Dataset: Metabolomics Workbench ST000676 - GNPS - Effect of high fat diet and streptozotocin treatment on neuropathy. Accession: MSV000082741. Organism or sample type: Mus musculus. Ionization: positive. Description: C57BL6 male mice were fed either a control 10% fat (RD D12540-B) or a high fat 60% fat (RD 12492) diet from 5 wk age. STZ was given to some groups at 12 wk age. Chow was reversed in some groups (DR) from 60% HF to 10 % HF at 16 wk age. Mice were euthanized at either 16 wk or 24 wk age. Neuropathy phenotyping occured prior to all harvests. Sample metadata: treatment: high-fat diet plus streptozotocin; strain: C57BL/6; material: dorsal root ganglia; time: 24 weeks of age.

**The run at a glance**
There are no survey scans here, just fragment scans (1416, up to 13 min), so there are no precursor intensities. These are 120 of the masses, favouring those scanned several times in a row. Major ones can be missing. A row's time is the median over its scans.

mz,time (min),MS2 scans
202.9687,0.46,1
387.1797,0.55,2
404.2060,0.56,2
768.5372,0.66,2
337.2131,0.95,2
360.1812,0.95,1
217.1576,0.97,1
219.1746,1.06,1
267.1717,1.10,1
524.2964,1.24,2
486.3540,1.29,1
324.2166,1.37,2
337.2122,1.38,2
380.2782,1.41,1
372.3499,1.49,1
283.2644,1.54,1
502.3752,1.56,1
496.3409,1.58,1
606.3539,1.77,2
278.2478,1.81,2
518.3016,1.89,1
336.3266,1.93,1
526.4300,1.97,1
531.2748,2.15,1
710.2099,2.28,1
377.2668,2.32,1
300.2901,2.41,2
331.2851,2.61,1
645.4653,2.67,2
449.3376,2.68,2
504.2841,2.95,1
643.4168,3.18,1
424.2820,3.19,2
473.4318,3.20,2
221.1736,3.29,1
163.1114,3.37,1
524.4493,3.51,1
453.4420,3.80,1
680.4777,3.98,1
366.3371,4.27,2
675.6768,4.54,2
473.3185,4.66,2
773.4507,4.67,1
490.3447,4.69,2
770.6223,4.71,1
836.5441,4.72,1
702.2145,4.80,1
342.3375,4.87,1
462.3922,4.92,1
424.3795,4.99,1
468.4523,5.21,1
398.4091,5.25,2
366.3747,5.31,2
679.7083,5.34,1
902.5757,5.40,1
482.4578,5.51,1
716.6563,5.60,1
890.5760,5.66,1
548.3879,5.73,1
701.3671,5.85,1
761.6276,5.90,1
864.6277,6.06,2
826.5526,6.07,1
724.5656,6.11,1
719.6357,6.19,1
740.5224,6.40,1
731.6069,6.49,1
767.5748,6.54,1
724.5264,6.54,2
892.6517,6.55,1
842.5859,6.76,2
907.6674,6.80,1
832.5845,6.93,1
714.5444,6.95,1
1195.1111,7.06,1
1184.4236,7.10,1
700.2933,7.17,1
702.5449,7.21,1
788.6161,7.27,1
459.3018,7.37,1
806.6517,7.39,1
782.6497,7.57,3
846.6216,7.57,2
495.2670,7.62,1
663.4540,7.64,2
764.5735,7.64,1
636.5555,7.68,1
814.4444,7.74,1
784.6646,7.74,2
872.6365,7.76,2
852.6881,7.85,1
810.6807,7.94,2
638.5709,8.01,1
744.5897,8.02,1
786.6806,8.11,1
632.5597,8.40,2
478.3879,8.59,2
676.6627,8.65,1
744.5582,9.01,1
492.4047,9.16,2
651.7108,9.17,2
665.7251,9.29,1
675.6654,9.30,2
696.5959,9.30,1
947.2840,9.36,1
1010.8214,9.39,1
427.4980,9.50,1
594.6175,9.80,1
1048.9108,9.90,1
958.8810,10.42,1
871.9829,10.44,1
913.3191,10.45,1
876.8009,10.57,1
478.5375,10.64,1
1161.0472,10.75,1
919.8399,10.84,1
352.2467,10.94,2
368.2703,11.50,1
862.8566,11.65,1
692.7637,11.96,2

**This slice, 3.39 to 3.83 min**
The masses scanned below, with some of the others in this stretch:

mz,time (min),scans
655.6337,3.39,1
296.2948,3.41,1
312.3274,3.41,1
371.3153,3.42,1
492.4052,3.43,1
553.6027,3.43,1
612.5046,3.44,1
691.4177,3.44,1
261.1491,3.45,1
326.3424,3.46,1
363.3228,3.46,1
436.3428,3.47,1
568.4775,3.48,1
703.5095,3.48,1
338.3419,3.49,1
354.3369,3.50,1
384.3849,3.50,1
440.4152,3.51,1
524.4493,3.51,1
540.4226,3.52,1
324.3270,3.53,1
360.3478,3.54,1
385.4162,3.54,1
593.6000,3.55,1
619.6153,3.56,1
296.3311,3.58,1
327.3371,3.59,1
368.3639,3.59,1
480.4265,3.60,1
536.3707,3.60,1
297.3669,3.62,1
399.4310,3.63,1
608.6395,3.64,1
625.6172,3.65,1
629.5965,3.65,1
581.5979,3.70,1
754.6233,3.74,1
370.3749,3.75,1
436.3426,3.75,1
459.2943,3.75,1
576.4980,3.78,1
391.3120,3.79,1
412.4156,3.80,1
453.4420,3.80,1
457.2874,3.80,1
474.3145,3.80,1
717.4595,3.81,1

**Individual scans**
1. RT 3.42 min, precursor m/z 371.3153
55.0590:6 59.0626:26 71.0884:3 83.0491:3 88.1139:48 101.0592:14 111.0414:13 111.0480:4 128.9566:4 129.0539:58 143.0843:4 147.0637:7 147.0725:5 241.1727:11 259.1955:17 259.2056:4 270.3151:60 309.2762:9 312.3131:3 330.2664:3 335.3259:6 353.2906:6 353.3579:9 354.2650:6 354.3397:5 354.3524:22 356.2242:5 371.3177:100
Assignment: Composition C22H43O4+; not identified further. A better scan would help confirm this.

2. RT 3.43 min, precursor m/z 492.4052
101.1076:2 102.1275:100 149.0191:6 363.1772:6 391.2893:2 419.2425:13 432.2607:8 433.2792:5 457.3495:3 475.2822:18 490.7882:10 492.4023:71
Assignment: Best ion formula, uncertain: C30H54NO4+. A better scan would help confirm this. Confidence 0.73.
Assigned peaks: 102.1275 C6H16N+ | 492.4023 C30H54NO4+ (precursor)

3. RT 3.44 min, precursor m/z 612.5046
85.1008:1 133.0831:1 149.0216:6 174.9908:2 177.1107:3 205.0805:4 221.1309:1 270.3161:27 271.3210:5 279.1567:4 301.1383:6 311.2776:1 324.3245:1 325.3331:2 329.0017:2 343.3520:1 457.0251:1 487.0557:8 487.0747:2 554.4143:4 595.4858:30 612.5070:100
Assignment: Best ion formula, uncertain: C32H70NO9+. A better scan would help confirm this.

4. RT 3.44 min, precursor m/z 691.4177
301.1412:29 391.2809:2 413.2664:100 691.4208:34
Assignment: Best ion formula, uncertain: C40H60NaO8+. A better scan would help confirm this. Confidence 0.89.
Assigned peaks: 301.1412 C16H22NaO4+ | 691.4208 C40H60NaO8+ (precursor)

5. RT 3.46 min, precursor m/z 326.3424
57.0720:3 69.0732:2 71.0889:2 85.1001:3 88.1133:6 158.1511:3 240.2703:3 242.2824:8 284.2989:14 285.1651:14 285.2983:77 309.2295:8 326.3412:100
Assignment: Composition C21H44NO+; not identified further.

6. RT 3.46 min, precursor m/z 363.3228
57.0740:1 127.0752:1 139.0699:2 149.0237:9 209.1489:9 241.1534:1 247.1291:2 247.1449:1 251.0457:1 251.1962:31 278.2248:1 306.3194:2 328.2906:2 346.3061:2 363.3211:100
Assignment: Ranked ion formulas (unconfirmed): C19H43N2O4+ 0.11.

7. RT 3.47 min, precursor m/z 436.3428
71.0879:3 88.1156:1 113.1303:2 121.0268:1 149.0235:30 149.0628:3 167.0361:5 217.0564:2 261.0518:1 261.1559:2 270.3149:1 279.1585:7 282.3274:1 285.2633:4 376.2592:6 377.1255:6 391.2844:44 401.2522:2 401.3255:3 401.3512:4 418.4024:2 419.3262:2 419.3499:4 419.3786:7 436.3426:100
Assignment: Best ion formula, uncertain: C26H46NO4+. Confidence 0.83. Class: Benzene and substituted derivatives. A better scan would help confirm this.
Ranked candidates for C26H42O4 [M+NH4]+: Diisononyl phthalate, CC(C)CCCCCCOC(=O)c1ccccc1C(=O)OCCCCCCC(C)C 0.28 | Dinonyl phthalate, CCCCCCCCCOC(=O)c1ccccc1C(=O)OCCCCCCCCC 0.07 | 2-octadecoxycarbonylbenzoic acid, CCCCCCCCCCCCCCCCCCOC(=O)c1ccccc1C(=O)O 0.07 | Octyl decyl phthalate, CCCCCCCCCCOC(=O)c1ccccc1C(=O)OCCCCCCCC 0.05 | none of these 0.53
Assigned peaks: 149.0235 C8H5O3+ | 279.1585 C16H23O4+ (C10H23N lost) | 376.2592 C23H36O4+• | 391.2844 C24H39O4+ (C2H7N lost) | 436.3426 C26H46NO4+ (precursor)

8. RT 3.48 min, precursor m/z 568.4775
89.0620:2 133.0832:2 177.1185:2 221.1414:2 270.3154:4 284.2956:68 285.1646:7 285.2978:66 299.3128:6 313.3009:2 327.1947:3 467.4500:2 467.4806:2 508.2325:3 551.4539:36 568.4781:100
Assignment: Best ion formula, uncertain: C30H66NO8+. This spectrum alone may not be enough to confirm it. Confidence 0.74.
Assigned peaks: 270.3154 C18H40N+ | 284.2956 C18H38NO+ | 551.4539 C30H63O8+ (NH3 lost) | 568.4781 C30H66NO8+ (precursor)

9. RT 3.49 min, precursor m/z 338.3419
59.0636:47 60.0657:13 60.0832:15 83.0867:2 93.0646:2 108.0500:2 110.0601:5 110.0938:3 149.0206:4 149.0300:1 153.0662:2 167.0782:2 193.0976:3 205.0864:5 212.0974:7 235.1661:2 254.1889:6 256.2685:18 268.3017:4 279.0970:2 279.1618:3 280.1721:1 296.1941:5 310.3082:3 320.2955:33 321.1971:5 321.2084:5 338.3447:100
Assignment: Composition C22H44NO+; not identified further. A better scan would help confirm this.

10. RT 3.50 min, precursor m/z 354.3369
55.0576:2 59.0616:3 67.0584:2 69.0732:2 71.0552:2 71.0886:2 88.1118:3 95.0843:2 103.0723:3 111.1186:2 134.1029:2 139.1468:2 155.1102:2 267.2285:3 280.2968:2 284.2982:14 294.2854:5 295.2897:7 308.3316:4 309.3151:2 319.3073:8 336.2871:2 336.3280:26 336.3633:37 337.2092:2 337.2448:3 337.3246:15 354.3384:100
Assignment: Composition C22H44NO2+; not identified further.

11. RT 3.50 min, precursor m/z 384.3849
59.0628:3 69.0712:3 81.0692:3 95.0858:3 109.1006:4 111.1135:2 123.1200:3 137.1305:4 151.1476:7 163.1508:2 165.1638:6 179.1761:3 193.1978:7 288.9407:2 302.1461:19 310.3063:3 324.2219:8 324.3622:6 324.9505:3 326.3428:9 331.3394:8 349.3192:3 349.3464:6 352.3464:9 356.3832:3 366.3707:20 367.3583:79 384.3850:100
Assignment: Best ion formula, uncertain: C24H50NO2+. A better scan would help confirm this. Confidence 0.73.
Ranked candidates for C24H49NO2 [M+H]+: NAE 22:0, CCCCCCCCCCCCCCCCCCCCCC(=O)NCCO 0.10 | 24-hydroxytetracosanamide, NC(=O)CCCCCCCCCCCCCCCCCCCCCCCO 0.03 | none of these 0.87
Assigned peaks: 109.1006 C8H13+ | 151.1476 C11H19+ | 165.1638 C12H21+ | 324.3622 C22H46N+ (C2H4O2 lost) | 326.3428 C21H44NO+ (C3H6O lost) | 349.3464 C24H45O+ (H2O + NH3 lost) | 367.3583 C24H47O2+ (NH3 lost) | 384.3850 C24H50NO2+ (precursor)

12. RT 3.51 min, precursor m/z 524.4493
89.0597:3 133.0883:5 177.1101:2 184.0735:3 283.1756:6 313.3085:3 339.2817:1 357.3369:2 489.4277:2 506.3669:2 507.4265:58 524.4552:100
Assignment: [M+NH4]+ of C28H58O7; a weak lead is CCCCCCCCCCCCCCCCOCCOCCOCCOCCOCCOCCO or something close to it. Confidence 0.54. Class: Organooxygen compounds.
Assigned peaks: 283.1756 C12H27O7+ | 507.4265 C28H59O7+ (NH3 lost) | 524.4552 C28H62NO7+ (precursor)

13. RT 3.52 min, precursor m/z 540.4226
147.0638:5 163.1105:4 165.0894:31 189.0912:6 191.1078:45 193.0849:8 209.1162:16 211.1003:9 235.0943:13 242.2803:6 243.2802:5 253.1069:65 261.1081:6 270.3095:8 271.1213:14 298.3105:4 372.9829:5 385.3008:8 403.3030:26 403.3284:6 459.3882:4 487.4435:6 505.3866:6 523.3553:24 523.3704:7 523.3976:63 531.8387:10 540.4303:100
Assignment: Best ion formula, uncertain: C31H58NO6+. Confidence 0.69.
Assigned peaks: 189.0912 C12H13O2+ | 191.1078 C12H15O2+ | 193.0849 C11H13O3+ | 209.1162 C12H17O3+ | 211.1003 C14H13NO+• | 253.1069 C13H17O5+ | 298.3105 C19H40NO+ | 505.3866 C31H53O5+ (H2O + NH3 lost) | 523.3976 C31H55O6+ (NH3 lost) | 540.4303 C31H58NO6+ (precursor)

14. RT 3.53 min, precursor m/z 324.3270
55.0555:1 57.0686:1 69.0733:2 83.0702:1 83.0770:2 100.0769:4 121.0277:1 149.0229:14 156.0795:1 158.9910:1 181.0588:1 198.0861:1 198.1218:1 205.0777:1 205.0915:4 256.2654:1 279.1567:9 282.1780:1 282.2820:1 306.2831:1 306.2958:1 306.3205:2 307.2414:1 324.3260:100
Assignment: Best ion formula, uncertain: C21H42NO+. This spectrum alone may not be enough to confirm it.

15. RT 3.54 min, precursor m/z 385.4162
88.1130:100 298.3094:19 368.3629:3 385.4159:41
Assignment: By mass alone: 88.1130 C5H14N+. Ranked ion formulas (unconfirmed): C24H53N2O+ 0.16.

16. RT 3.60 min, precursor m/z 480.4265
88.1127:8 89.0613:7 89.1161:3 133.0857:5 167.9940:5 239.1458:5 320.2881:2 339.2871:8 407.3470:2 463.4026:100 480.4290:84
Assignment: [M+NH4]+ of C26H54O6; a weak lead is 2-[2-[2-[2-(2-hexadecoxyethoxy)ethoxy]ethoxy]ethoxy]ethanol, CCCCCCCCCCCCCCCCOCCOCCOCCOCCOCCO or something close to it. Confidence 0.60.
Assigned peaks: 463.4026 C26H55O6+ (NH3 lost) | 480.4290 C26H58NO6+ (precursor)

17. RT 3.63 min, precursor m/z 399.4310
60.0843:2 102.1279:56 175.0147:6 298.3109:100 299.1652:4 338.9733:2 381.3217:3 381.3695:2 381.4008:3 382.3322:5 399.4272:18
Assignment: By mass alone: 102.1279 C6H16N+. Ranked ion formulas (unconfirmed): C25H55N2O+ 0.23.

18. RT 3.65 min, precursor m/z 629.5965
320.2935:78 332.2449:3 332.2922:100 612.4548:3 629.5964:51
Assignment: Best ion formula, uncertain: C39H78N2NaO2+. This ion alone may not settle the call. Confidence 0.73.
Assigned peaks: 332.2922 C20H39NNaO+ | 629.5964 C39H78N2NaO2+ (precursor)

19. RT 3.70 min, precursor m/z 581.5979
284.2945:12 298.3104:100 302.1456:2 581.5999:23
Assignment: Level 4: C37H76N2O2 | [M+H]+.
Assigned peaks: 284.2945 C18H38NO+ | 298.3104 C19H40NO+ | 581.5999 C37H77N2O2+ (precursor)

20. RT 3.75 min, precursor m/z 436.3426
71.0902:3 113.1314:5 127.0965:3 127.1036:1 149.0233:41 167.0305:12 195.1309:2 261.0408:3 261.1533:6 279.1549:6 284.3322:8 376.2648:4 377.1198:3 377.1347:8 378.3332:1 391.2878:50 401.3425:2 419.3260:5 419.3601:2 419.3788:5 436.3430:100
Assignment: Best ion formula, uncertain: C26H46NO4+. A better scan would help confirm this.

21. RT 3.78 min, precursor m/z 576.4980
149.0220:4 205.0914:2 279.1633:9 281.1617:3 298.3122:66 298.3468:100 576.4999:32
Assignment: Composition C36H66NO4+; not identified further. A better scan would help confirm this. Confidence 0.97.
Assigned peaks: 298.3122 C19H40NO+ | 298.3468 C20H44N+ | 576.4999 C36H66NO4+ (precursor)

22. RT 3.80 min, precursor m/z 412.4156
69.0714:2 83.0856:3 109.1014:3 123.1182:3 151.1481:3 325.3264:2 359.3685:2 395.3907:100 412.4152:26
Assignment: C26H54NO2+; most likely C26H50O2 as [M+NH4]+. No structure assigned. Confidence 0.80. Class: Fatty Acyls.
Assigned peaks: 395.3907 C26H51O2+ (NH3 lost) | 412.4152 C26H54NO2+ (precursor)

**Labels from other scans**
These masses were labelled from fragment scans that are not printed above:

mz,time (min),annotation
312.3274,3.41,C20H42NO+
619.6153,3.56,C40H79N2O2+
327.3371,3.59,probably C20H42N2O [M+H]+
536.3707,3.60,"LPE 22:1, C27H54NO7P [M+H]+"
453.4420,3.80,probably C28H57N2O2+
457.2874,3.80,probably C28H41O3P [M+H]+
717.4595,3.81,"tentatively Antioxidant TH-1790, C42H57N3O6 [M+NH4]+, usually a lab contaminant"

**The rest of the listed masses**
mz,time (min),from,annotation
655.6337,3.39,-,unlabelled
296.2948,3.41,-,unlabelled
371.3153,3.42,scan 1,probably C22H43O4+
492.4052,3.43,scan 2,tentatively C30H54NO4+
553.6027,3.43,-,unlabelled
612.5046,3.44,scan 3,tentatively C32H70NO9+
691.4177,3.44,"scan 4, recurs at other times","tentatively C40H60NaO8+ (perhaps background, or a peak's tail)"
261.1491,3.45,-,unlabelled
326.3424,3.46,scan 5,probably C21H44NO+
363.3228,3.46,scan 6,unlabelled
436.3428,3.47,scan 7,tentatively C26H46NO4+
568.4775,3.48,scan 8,tentatively C30H66NO8+
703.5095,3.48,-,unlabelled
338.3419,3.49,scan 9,probably C22H44NO+
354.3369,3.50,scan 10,probably C22H44NO2+
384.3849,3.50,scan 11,tentatively C24H50NO2+
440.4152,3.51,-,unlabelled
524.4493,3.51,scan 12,"tentatively CCCCCCCCCCCCCCCCOCCOCCOCCOCCOCCOCCO or an isomer, C28H58O7 [M+NH4]+, usually a lab contaminant"
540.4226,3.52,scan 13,tentatively C31H58NO6+
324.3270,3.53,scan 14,tentatively C21H42NO+
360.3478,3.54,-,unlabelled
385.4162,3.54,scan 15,unlabelled
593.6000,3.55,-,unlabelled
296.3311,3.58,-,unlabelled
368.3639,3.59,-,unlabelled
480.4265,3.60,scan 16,"tentatively 2-[2-[2-[2-(2-hexadecoxyethoxy)ethoxy]ethoxy]ethoxy]ethanol or an isomer, C26H54O6 [M+NH4]+, usually a lab contaminant"
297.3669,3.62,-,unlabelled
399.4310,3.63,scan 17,unlabelled
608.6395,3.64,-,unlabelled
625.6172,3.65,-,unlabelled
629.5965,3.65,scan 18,tentatively C39H78N2NaO2+
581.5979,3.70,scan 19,probably C37H76N2O2 [M+H]+
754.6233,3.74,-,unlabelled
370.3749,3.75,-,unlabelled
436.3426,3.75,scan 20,tentatively C26H46NO4+
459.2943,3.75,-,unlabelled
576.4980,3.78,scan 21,probably C36H66NO4+
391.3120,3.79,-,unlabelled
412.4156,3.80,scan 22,probably C26H50O2 [M+NH4]+
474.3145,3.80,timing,probably [M+NH4]+ of the molecule that gives 457.2874 (C28H41O3P)

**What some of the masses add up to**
- At 3.80 min, 2 masses probably come from one molecule, C28H41O3P: 457.2874 [M+H]+ and 474.3145 [M+NH4]+.